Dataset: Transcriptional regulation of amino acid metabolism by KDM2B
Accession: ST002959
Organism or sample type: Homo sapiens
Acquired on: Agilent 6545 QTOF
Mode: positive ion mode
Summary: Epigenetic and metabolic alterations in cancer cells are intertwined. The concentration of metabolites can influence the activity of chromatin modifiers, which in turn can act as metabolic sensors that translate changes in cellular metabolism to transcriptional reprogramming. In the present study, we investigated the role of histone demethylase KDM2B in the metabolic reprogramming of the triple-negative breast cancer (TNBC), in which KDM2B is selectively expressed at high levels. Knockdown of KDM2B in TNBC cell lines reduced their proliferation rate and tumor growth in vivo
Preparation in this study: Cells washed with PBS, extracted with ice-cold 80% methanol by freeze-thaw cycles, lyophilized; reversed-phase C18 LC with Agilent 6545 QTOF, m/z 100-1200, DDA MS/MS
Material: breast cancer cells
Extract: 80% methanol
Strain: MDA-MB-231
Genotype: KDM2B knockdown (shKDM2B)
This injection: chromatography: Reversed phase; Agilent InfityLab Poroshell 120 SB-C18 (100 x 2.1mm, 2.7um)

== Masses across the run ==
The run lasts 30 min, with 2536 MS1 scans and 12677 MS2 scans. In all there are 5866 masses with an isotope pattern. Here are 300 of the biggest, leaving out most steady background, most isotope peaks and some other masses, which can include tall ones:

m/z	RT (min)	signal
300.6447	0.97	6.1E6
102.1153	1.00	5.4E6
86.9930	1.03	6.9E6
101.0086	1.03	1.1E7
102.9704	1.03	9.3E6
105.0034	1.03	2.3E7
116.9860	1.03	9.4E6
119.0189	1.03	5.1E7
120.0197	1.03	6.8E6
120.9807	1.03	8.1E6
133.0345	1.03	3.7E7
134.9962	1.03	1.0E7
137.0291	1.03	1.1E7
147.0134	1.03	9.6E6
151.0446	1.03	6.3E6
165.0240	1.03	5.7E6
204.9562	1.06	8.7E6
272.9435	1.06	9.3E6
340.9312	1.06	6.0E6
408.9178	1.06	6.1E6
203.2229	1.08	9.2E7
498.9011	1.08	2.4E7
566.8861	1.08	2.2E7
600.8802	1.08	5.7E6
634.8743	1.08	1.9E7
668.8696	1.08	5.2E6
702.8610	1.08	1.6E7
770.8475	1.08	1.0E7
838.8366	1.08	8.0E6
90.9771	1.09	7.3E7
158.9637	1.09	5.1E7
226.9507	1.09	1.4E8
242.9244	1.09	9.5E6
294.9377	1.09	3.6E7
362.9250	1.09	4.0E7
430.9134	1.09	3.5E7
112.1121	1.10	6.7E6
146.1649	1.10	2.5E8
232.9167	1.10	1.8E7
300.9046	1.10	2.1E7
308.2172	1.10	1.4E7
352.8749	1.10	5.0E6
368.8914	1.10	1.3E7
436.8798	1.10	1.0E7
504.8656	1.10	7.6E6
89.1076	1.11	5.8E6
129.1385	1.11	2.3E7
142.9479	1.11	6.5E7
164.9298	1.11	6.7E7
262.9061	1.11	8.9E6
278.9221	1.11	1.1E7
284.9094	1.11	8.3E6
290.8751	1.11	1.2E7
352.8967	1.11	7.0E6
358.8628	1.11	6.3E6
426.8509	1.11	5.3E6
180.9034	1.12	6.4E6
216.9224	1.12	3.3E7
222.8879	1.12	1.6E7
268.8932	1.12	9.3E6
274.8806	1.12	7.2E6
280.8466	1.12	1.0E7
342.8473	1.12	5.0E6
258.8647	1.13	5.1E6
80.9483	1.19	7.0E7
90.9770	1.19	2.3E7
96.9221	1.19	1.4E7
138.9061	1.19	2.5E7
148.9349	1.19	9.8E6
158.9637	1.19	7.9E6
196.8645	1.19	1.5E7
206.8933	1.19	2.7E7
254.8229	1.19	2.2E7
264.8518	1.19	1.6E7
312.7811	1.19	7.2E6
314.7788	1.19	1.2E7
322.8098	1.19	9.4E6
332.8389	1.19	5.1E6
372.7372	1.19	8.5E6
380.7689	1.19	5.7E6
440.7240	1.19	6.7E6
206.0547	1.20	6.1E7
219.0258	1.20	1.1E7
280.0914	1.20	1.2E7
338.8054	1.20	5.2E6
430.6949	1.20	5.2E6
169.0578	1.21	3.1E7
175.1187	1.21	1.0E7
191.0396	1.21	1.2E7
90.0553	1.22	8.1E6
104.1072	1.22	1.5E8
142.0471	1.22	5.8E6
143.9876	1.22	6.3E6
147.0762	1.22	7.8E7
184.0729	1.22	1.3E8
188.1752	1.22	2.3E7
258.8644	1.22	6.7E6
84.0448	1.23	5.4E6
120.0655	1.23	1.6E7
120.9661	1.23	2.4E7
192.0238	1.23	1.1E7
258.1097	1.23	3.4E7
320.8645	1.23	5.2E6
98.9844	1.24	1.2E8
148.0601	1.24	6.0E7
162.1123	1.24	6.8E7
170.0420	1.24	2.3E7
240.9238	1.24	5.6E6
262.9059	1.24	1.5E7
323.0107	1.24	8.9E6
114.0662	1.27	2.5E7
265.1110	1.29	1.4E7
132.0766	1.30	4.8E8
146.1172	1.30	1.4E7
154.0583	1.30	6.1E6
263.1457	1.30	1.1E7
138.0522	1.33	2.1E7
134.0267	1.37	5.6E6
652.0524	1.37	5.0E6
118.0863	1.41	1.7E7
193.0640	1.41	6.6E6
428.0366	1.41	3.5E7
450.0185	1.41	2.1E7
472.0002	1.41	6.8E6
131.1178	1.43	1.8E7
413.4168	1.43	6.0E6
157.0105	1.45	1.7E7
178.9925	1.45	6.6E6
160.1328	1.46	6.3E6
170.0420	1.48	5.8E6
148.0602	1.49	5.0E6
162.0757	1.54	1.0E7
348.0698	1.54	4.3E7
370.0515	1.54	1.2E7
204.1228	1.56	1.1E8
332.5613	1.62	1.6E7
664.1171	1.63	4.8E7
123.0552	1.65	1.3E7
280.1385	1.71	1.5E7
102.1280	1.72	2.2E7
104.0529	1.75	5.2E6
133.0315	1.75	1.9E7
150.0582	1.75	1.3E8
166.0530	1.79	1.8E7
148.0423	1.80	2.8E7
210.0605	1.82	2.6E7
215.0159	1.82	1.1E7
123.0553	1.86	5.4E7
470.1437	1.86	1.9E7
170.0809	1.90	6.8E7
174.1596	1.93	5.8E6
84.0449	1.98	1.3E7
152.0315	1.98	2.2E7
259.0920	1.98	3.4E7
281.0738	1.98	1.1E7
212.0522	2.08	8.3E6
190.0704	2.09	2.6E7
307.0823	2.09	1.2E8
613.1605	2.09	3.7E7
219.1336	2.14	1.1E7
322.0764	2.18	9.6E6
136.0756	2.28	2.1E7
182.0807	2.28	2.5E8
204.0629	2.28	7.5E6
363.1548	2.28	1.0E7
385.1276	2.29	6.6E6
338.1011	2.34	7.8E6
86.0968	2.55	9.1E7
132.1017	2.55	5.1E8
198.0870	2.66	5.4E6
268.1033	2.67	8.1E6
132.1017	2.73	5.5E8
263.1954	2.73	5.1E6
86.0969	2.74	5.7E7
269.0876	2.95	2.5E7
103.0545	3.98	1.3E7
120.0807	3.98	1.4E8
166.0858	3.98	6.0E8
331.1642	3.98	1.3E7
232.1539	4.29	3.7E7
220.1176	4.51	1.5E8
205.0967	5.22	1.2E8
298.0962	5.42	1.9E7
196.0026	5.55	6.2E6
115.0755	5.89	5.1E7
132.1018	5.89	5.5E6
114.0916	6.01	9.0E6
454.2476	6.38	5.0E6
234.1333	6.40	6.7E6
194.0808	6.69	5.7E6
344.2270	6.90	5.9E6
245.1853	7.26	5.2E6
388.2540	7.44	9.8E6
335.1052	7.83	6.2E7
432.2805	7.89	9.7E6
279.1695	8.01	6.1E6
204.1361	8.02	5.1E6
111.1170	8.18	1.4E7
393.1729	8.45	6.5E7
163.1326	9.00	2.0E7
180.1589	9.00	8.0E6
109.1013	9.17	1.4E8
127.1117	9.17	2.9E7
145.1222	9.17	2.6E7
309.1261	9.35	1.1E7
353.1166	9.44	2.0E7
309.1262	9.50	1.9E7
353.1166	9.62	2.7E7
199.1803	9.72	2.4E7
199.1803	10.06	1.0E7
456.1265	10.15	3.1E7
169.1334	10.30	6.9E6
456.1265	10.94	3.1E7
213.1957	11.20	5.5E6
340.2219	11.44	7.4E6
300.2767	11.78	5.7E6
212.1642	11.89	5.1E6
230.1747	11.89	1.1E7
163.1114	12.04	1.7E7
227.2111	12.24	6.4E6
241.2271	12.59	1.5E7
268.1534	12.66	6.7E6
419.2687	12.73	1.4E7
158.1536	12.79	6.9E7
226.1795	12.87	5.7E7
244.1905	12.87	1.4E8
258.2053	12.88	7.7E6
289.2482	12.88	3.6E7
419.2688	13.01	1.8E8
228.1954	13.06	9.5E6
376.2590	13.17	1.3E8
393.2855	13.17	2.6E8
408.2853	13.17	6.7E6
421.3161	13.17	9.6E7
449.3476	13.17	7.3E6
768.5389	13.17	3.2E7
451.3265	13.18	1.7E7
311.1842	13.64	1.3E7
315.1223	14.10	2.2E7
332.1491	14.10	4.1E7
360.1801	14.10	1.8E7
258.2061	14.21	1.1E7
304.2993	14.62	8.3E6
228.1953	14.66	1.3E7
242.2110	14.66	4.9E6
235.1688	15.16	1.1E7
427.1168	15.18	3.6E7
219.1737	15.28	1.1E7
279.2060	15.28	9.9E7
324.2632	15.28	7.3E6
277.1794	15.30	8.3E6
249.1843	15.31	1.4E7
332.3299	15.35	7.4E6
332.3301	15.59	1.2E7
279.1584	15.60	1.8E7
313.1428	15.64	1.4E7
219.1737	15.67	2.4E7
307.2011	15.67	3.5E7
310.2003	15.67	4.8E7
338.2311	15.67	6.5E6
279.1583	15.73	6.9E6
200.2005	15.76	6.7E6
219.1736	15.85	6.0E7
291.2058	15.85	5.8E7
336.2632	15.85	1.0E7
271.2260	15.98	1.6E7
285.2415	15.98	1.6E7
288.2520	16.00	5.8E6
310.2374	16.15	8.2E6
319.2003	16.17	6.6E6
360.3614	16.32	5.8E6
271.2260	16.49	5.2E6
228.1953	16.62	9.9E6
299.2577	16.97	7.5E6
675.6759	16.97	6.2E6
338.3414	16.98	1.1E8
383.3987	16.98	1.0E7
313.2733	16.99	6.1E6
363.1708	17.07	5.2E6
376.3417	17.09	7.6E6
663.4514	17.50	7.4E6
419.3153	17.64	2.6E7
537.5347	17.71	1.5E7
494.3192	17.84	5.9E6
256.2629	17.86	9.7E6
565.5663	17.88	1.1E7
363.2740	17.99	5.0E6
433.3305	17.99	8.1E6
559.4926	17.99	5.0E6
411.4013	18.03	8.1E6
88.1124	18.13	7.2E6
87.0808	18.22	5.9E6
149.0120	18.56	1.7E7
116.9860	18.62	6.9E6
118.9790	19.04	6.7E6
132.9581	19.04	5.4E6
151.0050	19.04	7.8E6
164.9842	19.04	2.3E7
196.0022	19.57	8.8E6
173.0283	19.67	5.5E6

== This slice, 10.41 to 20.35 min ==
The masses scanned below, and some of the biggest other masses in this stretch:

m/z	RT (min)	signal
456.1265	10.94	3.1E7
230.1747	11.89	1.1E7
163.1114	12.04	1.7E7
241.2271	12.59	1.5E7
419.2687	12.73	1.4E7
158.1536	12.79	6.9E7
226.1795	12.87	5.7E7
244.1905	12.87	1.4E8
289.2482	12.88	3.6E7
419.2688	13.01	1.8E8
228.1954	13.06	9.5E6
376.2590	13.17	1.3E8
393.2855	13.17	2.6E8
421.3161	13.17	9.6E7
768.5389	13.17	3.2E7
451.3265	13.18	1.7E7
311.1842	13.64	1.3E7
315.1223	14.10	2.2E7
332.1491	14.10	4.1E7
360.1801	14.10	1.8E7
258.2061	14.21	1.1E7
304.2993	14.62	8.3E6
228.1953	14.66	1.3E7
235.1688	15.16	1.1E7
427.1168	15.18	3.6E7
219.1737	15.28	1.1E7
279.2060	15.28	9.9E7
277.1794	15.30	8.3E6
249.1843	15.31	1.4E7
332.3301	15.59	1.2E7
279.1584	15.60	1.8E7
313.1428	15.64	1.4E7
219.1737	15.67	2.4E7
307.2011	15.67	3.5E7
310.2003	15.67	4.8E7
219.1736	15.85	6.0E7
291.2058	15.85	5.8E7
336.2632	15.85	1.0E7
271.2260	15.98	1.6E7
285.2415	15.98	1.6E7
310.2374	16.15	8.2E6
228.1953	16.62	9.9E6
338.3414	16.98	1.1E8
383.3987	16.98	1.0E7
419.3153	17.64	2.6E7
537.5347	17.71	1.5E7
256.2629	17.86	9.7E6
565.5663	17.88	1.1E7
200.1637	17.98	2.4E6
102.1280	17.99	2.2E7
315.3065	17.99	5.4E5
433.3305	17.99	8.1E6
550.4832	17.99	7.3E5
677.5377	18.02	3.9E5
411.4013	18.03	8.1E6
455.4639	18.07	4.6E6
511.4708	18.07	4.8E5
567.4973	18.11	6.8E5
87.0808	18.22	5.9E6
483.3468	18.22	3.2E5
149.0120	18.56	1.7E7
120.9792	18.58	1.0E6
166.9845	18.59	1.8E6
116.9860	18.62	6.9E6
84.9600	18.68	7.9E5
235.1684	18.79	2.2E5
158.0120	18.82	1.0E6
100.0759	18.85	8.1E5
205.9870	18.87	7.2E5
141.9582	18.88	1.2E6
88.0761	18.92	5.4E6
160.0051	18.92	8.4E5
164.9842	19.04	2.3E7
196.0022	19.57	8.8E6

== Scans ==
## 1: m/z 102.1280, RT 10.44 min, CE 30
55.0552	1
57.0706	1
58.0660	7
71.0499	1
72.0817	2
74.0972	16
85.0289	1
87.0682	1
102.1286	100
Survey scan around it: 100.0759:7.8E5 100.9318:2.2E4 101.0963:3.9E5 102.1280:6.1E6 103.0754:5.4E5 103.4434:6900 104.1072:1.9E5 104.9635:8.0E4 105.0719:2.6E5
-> Likely Triethylamine, CCN(CC)CC (C6H15N, [M+H]+). (p = 0.77).
Annotated peaks: 102.1286 C6H16N+ precursor | 74.0972 C4H12N+ (C2H4 lost) | 72.0817 C4H10N+ (C2H6 lost) | 58.0660 C3H8N+ (C3H8 lost) | 57.0706 C4H9+ (C2H7N lost) | 55.0552 C4H7+
Structure candidates for C6H15N [M+H]+, most likely first: Triethylamine, CCN(CC)CC 0.77 | none of these 0.23

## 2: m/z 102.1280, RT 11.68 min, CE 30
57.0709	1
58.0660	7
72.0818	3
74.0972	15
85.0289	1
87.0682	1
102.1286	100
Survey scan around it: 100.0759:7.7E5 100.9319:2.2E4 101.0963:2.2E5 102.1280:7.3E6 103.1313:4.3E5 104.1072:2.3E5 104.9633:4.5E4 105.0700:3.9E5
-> Likely Triethylamine, CCN(CC)CC (C6H15N, [M+H]+). (p = 0.77).
Annotated peaks: 102.1286 C6H16N+ precursor | 74.0972 C4H12N+ (C2H4 lost) | 72.0818 C4H10N+ (C2H6 lost) | 58.0660 C3H8N+ (C3H8 lost) | 57.0709 C4H9+ (C2H7N lost)
Structure candidates for C6H15N [M+H]+, most likely first: Triethylamine, CCN(CC)CC 0.77 | none of these 0.23

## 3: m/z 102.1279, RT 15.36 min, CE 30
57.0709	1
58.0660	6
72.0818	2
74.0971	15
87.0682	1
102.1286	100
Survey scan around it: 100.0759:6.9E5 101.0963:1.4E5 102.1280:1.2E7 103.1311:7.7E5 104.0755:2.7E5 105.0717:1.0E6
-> Likely Triethylamine, CCN(CC)CC (C6H15N, [M+H]+). (p = 0.78).
Annotated peaks: 102.1286 C6H16N+ precursor | 74.0971 C4H12N+ (C2H4 lost) | 72.0818 C4H10N+ (C2H6 lost) | 58.0660 C3H8N+ (C3H8 lost) | 57.0709 C4H9+ (C2H7N lost)
Structure candidates for C6H15N [M+H]+, most likely first: Triethylamine, CCN(CC)CC 0.78 | none of these 0.22

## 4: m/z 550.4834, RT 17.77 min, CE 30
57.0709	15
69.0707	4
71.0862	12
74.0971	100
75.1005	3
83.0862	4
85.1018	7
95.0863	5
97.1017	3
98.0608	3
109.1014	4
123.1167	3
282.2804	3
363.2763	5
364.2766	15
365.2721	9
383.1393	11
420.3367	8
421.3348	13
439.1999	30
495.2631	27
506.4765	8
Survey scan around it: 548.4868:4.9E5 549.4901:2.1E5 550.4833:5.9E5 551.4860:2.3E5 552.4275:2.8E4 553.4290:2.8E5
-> Fragments with one fitting formula: 95.0863 C7H11+, 85.1018 C6H13+, 74.0971 C4H12N+, 71.0862 C5H11+. Formula: undetermined. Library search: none.

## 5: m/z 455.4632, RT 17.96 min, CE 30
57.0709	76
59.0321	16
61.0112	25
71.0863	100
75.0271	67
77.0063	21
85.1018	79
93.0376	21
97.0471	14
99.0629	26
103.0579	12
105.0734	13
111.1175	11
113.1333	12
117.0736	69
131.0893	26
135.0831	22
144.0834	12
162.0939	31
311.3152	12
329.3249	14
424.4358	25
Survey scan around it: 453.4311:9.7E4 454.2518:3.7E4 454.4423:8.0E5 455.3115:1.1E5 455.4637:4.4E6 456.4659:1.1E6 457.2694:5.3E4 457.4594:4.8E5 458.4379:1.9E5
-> Fragments with one fitting formula: 113.1333 C8H17+, 111.1175 C8H15+, 85.1018 C6H13+, 71.0863 C5H11+. Formula: undetermined. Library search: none.

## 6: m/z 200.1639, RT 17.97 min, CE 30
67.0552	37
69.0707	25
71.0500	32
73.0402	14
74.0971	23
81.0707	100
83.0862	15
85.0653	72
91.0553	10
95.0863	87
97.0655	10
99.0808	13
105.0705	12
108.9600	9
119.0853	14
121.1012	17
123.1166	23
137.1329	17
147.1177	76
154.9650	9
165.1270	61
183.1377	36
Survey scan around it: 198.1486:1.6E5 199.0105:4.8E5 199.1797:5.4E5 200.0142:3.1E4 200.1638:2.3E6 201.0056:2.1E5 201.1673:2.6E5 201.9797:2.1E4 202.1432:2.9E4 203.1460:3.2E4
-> Composition C11H22NO2+; not identified further. (p = 0.96).
Annotated peaks: 183.1377 C11H19O2+ (NH3 lost) | 147.1177 C11H15+ (2 H2O + NH3 lost) | 137.1329 C10H17+ (CH5NO2 lost) | 123.1166 C9H15+ (C2H7NO2 lost) | 121.1012 C9H13+ | 119.0853 C9H11+ | 105.0705 C8H9+ | 99.0808 C6H11O+ | 97.0655 C6H9O+ | 95.0863 C7H11+ | 91.0553 C7H7+ | 85.0653 C5H9O+ | 83.0862 C6H11+ | 81.0707 C6H9+ | 74.0971 C4H12N+ | 71.0500 C4H7O+ | 69.0707 C5H9+ | 67.0552 C5H7+

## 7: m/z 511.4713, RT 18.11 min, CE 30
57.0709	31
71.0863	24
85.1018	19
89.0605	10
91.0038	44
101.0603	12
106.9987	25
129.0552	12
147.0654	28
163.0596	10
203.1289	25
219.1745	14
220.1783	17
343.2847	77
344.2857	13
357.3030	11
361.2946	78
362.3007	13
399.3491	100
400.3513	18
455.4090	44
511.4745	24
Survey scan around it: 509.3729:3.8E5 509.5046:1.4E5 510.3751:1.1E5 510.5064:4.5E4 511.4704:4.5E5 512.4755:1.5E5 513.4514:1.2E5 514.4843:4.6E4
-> Fragments with one fitting formula: 129.0552 C6H9O3+, 101.0603 C5H9O2+, 89.0605 C4H9O2+, 85.1018 C6H13+, 71.0863 C5H11+. Formula: undetermined. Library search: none.

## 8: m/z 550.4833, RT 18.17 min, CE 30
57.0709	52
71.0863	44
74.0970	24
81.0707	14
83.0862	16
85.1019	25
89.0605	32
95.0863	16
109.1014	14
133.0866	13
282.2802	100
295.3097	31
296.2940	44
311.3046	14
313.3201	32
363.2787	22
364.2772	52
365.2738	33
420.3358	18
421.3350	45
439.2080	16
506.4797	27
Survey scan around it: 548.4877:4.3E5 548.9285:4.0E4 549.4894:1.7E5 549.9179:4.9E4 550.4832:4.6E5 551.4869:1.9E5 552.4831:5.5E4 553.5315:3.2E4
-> Fragments with one fitting formula: 133.0866 C6H13O3+, 109.1014 C8H13+, 95.0863 C7H11+, 89.0605 C4H9O2+, 85.1019 C6H13+, 83.0862 C6H11+, 81.0707 C6H9+, 74.0970 C4H12N+, 71.0863 C5H11+. Formula: undetermined. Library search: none.

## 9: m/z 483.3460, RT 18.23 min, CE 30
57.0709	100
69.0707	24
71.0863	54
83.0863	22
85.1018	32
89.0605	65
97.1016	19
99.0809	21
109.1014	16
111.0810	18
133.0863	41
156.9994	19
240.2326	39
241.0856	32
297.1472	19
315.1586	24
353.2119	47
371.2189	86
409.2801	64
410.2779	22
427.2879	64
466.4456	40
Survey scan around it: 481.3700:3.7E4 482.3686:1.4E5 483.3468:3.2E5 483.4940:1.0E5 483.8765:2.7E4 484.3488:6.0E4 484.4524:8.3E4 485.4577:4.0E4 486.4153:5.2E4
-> Fragments with one fitting formula: 133.0863 C6H13O3+, 111.0810 C7H11O+, 109.1014 C8H13+, 99.0809 C6H11O+, 97.1016 C7H13+, 89.0605 C4H9O2+, 85.1018 C6H13+, 83.0863 C6H11+, 71.0863 C5H11+, 69.0707 C5H9+. Formula: undetermined. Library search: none.

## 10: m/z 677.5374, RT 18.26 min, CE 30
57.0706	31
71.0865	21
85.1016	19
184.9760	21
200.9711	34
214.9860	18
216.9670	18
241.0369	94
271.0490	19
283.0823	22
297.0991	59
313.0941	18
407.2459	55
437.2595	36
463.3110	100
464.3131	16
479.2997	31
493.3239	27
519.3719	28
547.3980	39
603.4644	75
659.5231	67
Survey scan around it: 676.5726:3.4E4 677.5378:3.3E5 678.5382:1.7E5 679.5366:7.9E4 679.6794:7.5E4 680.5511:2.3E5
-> Fragments with one fitting formula: 85.1016 C6H13+, 57.0706 C4H9+. Formula: undetermined. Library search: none.

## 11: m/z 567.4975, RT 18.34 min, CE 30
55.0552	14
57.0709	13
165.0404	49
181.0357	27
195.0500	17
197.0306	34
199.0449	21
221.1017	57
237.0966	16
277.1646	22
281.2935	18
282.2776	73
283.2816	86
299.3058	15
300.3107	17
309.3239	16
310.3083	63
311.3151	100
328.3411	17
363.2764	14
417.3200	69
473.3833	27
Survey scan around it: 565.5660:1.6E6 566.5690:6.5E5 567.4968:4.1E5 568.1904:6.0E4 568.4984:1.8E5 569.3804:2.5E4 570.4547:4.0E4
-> Best ion formula, uncertain: C35H67O5+. This spectrum alone may not be enough to confirm it. Much of the strong signal is not assigned to this ion.

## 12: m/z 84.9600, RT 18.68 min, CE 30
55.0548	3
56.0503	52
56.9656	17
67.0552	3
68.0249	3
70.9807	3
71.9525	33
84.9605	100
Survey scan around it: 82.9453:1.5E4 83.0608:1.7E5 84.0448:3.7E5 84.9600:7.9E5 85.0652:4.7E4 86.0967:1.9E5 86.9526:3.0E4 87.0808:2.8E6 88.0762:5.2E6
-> Mass differences fit CO to 56.9656. Formula: undetermined. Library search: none.

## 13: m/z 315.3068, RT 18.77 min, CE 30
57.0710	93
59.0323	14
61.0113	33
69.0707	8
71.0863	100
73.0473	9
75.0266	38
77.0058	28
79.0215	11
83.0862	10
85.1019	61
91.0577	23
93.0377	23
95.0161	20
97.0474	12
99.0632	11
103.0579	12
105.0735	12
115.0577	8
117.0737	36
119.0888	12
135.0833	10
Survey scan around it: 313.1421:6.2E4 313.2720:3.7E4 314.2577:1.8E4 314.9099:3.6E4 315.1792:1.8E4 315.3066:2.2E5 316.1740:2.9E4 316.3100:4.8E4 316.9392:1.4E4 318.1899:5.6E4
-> Fragments with one fitting formula: 85.1019 C6H13+, 83.0862 C6H11+, 71.0863 C5H11+, 69.0707 C5H9+. Formula: undetermined. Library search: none.

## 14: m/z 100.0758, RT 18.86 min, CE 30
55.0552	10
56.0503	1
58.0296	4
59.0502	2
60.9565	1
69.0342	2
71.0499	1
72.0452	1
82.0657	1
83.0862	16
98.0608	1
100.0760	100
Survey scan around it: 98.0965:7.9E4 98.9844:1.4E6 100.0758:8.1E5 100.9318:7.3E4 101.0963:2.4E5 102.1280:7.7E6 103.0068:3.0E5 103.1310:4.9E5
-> Best ion formula, uncertain: C5H10NO+. (p = 0.85).
Annotated peaks: 100.0760 C5H10NO+ precursor | 82.0657 C5H8N+ (H2O lost) | 72.0452 C3H6NO+ (C2H4 lost) | 71.0499 C4H7O+ (CH3N lost) | 69.0342 C4H5O+ (CH5N lost) | 59.0502 C3H7O+ (C2H3N lost) | 58.0296 C2H4NO+ (C3H6 lost) | 56.0503 C3H6N+ (C2H4O lost) | 55.0552 C4H7+ (CH3NO lost)

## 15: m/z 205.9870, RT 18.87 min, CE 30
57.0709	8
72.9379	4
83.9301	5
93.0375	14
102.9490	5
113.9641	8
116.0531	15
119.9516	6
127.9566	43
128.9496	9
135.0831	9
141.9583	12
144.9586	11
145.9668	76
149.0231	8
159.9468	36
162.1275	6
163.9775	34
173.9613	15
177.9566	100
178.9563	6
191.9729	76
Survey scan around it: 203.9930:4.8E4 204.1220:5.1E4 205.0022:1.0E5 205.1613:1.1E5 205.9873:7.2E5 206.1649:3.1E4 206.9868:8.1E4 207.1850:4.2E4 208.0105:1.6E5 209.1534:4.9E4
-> Likely inorganic or metal-containing ion. (p = 0.80)

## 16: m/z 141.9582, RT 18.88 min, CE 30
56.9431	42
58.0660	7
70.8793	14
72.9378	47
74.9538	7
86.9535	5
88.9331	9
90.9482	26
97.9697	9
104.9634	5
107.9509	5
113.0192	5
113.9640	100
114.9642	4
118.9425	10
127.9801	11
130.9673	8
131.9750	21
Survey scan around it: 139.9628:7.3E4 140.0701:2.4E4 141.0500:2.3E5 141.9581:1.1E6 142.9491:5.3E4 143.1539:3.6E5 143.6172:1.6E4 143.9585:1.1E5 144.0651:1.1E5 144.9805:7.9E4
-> Likely inorganic or metal-containing ion. (p = 0.80)

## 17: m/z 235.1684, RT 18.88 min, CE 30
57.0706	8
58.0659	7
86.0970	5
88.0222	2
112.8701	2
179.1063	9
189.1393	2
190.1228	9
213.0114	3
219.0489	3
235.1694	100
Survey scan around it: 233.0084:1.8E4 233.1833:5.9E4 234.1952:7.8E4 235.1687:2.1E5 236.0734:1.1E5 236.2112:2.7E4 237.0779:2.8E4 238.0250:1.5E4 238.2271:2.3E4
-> Mass differences fit C4H8 to 179.1063. Fragments with one fitting formula: 86.0970 C5H12N+, 58.0659 C3H8N+, 57.0706 C4H9+. Formula: undetermined. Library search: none.

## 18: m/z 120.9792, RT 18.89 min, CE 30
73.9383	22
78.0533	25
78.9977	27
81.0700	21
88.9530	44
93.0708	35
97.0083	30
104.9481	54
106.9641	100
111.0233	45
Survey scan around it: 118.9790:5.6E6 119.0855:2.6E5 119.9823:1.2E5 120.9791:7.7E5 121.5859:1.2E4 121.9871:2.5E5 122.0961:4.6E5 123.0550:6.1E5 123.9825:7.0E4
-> Likely inorganic or metal-containing ion. (p = 0.80)

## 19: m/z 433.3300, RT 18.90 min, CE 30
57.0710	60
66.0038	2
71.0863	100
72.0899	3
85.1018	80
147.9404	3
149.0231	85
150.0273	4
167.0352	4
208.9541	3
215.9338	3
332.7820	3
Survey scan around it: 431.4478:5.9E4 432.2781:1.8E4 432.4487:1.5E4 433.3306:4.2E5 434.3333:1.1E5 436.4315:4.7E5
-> Likely formula C27H44O4 ([M+H]+, ion C27H45O4+). (p = 0.92).
Annotated peaks: 167.0352 C8H7O4+ | 149.0231 C8H5O3+ | 85.1018 C6H13+ | 71.0863 C5H11+ | 57.0710 C4H9+
Structure candidates for C27H44O4 [M+H]+, most likely first: CC(C)CCCCCCCOC(=O)c1ccccc1C(=O)OCCCCCCC(C)C 0.14 | 2-O-decyl 1-O-nonyl benzene-1,2-dicarboxylate, CCCCCCCCCCOC(=O)c1ccccc1C(=O)OCCCCCCCCC 0.09 | none of these 0.77

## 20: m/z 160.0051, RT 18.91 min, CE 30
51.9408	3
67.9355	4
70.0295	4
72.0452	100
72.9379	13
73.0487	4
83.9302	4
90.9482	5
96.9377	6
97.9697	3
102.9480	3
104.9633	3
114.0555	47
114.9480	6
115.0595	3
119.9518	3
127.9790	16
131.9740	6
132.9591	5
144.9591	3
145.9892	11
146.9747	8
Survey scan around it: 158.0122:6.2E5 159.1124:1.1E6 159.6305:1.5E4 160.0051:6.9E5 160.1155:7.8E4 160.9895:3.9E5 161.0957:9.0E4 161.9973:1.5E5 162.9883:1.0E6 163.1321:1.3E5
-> Likely inorganic or metal-containing ion. (p = 0.80)

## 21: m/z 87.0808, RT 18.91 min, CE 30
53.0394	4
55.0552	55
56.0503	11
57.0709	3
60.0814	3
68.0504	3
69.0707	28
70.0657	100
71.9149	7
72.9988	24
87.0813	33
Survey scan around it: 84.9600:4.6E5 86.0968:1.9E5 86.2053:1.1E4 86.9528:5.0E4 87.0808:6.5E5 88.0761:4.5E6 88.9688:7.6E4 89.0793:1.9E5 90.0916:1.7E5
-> Mass differences fit H2O to 69.0707, CH4O to 55.0552. Fragments with one fitting formula: 69.0707 C5H9+, 56.0503 C3H6N+. Formula: undetermined. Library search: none.

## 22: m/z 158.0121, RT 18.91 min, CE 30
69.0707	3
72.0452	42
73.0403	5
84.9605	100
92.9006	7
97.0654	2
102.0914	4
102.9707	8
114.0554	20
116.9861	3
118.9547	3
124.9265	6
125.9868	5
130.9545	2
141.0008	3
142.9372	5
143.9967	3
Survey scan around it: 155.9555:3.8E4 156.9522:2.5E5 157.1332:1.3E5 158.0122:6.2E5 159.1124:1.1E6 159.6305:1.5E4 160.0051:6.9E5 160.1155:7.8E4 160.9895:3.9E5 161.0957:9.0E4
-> Formula: undetermined. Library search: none.

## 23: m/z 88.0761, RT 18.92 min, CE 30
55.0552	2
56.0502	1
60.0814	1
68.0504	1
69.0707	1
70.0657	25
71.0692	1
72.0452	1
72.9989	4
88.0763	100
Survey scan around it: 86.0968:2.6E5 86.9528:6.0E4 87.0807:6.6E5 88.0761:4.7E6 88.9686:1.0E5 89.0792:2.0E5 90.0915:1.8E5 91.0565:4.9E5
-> Composition C4H10NO+; not identified further. (p = 0.92).
Annotated peaks: 88.0763 C4H10NO+ precursor | 70.0657 C4H8N+ (H2O lost) | 56.0502 C3H6N+ (CH4O lost)
Structure candidates, most likely first: Diethanolamine, OCCNCCO as [M+H-H2O]+ 0.28 | 1,2-dimethylaziridin-2-ol, CN1CC1(C)O as [M+H]+ 0.05 | 2-(1-Aziridinyl)ethanol, OCCN1CC1 as [M+H]+ 0.04 | none of these 0.63

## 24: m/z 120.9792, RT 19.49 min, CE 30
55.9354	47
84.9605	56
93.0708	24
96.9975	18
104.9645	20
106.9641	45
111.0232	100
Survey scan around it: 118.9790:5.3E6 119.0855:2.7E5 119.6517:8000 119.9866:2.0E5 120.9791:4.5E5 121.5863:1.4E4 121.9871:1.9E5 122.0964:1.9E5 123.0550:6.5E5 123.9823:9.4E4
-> Likely inorganic or metal-containing ion. (p = 0.80)

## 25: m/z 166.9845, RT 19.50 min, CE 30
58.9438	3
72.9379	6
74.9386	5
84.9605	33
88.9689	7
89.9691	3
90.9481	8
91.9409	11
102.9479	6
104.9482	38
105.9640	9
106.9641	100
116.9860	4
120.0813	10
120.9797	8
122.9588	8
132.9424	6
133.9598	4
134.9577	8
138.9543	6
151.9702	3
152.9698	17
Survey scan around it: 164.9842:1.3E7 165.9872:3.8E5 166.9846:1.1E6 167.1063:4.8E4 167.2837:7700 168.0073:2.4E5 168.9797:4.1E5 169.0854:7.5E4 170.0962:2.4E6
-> Likely inorganic or metal-containing ion. (p = 0.80)

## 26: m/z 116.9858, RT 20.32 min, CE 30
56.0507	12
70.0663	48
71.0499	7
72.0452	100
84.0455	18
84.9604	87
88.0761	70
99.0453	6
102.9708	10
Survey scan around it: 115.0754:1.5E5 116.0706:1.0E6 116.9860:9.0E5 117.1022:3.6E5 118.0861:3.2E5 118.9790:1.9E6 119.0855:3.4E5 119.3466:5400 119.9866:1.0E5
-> Mass differences fit CH4O to 84.9604. Formula: undetermined. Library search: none.

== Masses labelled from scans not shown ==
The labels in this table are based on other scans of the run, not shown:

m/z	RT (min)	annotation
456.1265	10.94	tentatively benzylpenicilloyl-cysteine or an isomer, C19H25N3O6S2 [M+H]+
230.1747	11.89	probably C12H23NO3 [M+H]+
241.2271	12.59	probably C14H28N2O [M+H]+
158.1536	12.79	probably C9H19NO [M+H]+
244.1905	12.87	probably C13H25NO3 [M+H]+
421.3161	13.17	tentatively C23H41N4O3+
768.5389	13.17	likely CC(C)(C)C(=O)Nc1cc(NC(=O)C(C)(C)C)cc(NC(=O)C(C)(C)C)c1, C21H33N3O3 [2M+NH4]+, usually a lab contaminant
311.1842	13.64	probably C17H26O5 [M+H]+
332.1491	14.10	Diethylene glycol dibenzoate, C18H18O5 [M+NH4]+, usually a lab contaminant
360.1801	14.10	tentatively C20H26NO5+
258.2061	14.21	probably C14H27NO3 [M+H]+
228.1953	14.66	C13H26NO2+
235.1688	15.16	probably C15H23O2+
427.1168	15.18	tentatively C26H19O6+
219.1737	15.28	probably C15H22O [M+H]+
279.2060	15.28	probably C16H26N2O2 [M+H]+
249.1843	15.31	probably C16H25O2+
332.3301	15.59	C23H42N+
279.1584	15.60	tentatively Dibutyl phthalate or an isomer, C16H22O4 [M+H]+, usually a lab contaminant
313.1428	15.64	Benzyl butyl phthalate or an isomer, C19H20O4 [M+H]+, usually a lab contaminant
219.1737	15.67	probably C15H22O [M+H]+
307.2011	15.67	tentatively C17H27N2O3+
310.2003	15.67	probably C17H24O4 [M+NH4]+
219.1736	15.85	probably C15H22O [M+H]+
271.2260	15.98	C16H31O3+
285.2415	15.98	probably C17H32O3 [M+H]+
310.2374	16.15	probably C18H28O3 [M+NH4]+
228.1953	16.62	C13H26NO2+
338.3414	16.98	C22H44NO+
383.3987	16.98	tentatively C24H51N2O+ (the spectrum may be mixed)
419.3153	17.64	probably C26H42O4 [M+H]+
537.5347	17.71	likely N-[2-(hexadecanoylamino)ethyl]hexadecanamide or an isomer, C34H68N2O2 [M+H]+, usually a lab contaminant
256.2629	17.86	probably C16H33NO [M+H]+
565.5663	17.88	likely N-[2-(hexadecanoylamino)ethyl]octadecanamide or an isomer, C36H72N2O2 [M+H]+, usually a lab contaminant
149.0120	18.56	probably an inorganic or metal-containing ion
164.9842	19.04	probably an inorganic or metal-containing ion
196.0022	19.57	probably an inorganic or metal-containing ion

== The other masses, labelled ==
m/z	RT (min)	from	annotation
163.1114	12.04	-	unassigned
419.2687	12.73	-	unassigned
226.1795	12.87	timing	probably [M+H-H2O]+ of the molecule that gives 244.1905 (C13H25NO3)
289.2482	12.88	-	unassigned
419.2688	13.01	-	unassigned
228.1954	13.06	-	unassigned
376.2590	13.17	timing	probably [M+H]+ of the molecule that gives 768.5389 (C21H33N3O3), usually a lab contaminant
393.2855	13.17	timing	probably [M+NH4]+ of the molecule that gives 768.5389 (C21H33N3O3), usually a lab contaminant
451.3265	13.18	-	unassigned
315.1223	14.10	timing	probably [M+H]+ of the molecule that gives 332.1491 (Diethylene glycol dibenzoate), usually a lab contaminant
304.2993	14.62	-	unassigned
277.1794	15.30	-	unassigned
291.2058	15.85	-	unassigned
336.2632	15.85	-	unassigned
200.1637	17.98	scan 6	C11H22NO2+
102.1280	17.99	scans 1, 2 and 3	likely Triethylamine, C6H15N [M+H]+, usually a lab contaminant
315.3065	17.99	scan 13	unassigned
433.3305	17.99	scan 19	probably C27H44O4 [M+H]+
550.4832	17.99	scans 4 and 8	unassigned
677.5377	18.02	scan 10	unassigned
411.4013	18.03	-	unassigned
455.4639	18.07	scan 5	unassigned
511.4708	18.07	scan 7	unassigned
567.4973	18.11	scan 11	tentatively C35H67O5+ (the spectrum may be mixed)
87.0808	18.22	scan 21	unassigned
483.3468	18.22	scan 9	unassigned
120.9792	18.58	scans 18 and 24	probably an inorganic or metal-containing ion
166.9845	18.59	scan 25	probably an inorganic or metal-containing ion
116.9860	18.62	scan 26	unassigned
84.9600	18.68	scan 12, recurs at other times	unassigned (perhaps background, or a peak's tail)
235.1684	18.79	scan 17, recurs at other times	unassigned (perhaps background, or a peak's tail)
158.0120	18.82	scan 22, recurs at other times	unassigned (perhaps background, or a peak's tail)
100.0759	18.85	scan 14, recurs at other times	tentatively C5H10NO+ (perhaps background, or a peak's tail)
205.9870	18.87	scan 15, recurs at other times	probably an inorganic or metal-containing ion (perhaps background, or a peak's tail)
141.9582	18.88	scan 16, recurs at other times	probably an inorganic or metal-containing ion (perhaps background, or a peak's tail)
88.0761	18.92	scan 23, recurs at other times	C4H10NO+ (perhaps background, or a peak's tail)
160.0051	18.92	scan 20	probably an inorganic or metal-containing ion

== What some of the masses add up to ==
- At 12.87 min, 2 masses probably come from one molecule, C13H25NO3: 244.1905 [M+H]+ and 226.1795 [M+H-H2O]+.
- At 13.17 min, 3 masses probably come from one molecule, likely CC(C)(C)C(=O)Nc1cc(NC(=O)C(C)(C)C)cc(NC(=O)C(C)(C)C)c1 (C21H33N3O3), usually a lab contaminant: 768.5389 [2M+NH4]+, 376.2590 [M+H]+ and 393.2855 [M+NH4]+.
- At 14.10 min, 2 masses probably come from one molecule, Diethylene glycol dibenzoate (C18H18O5), usually a lab contaminant: 332.1491 [M+NH4]+ and 315.1223 [M+H]+.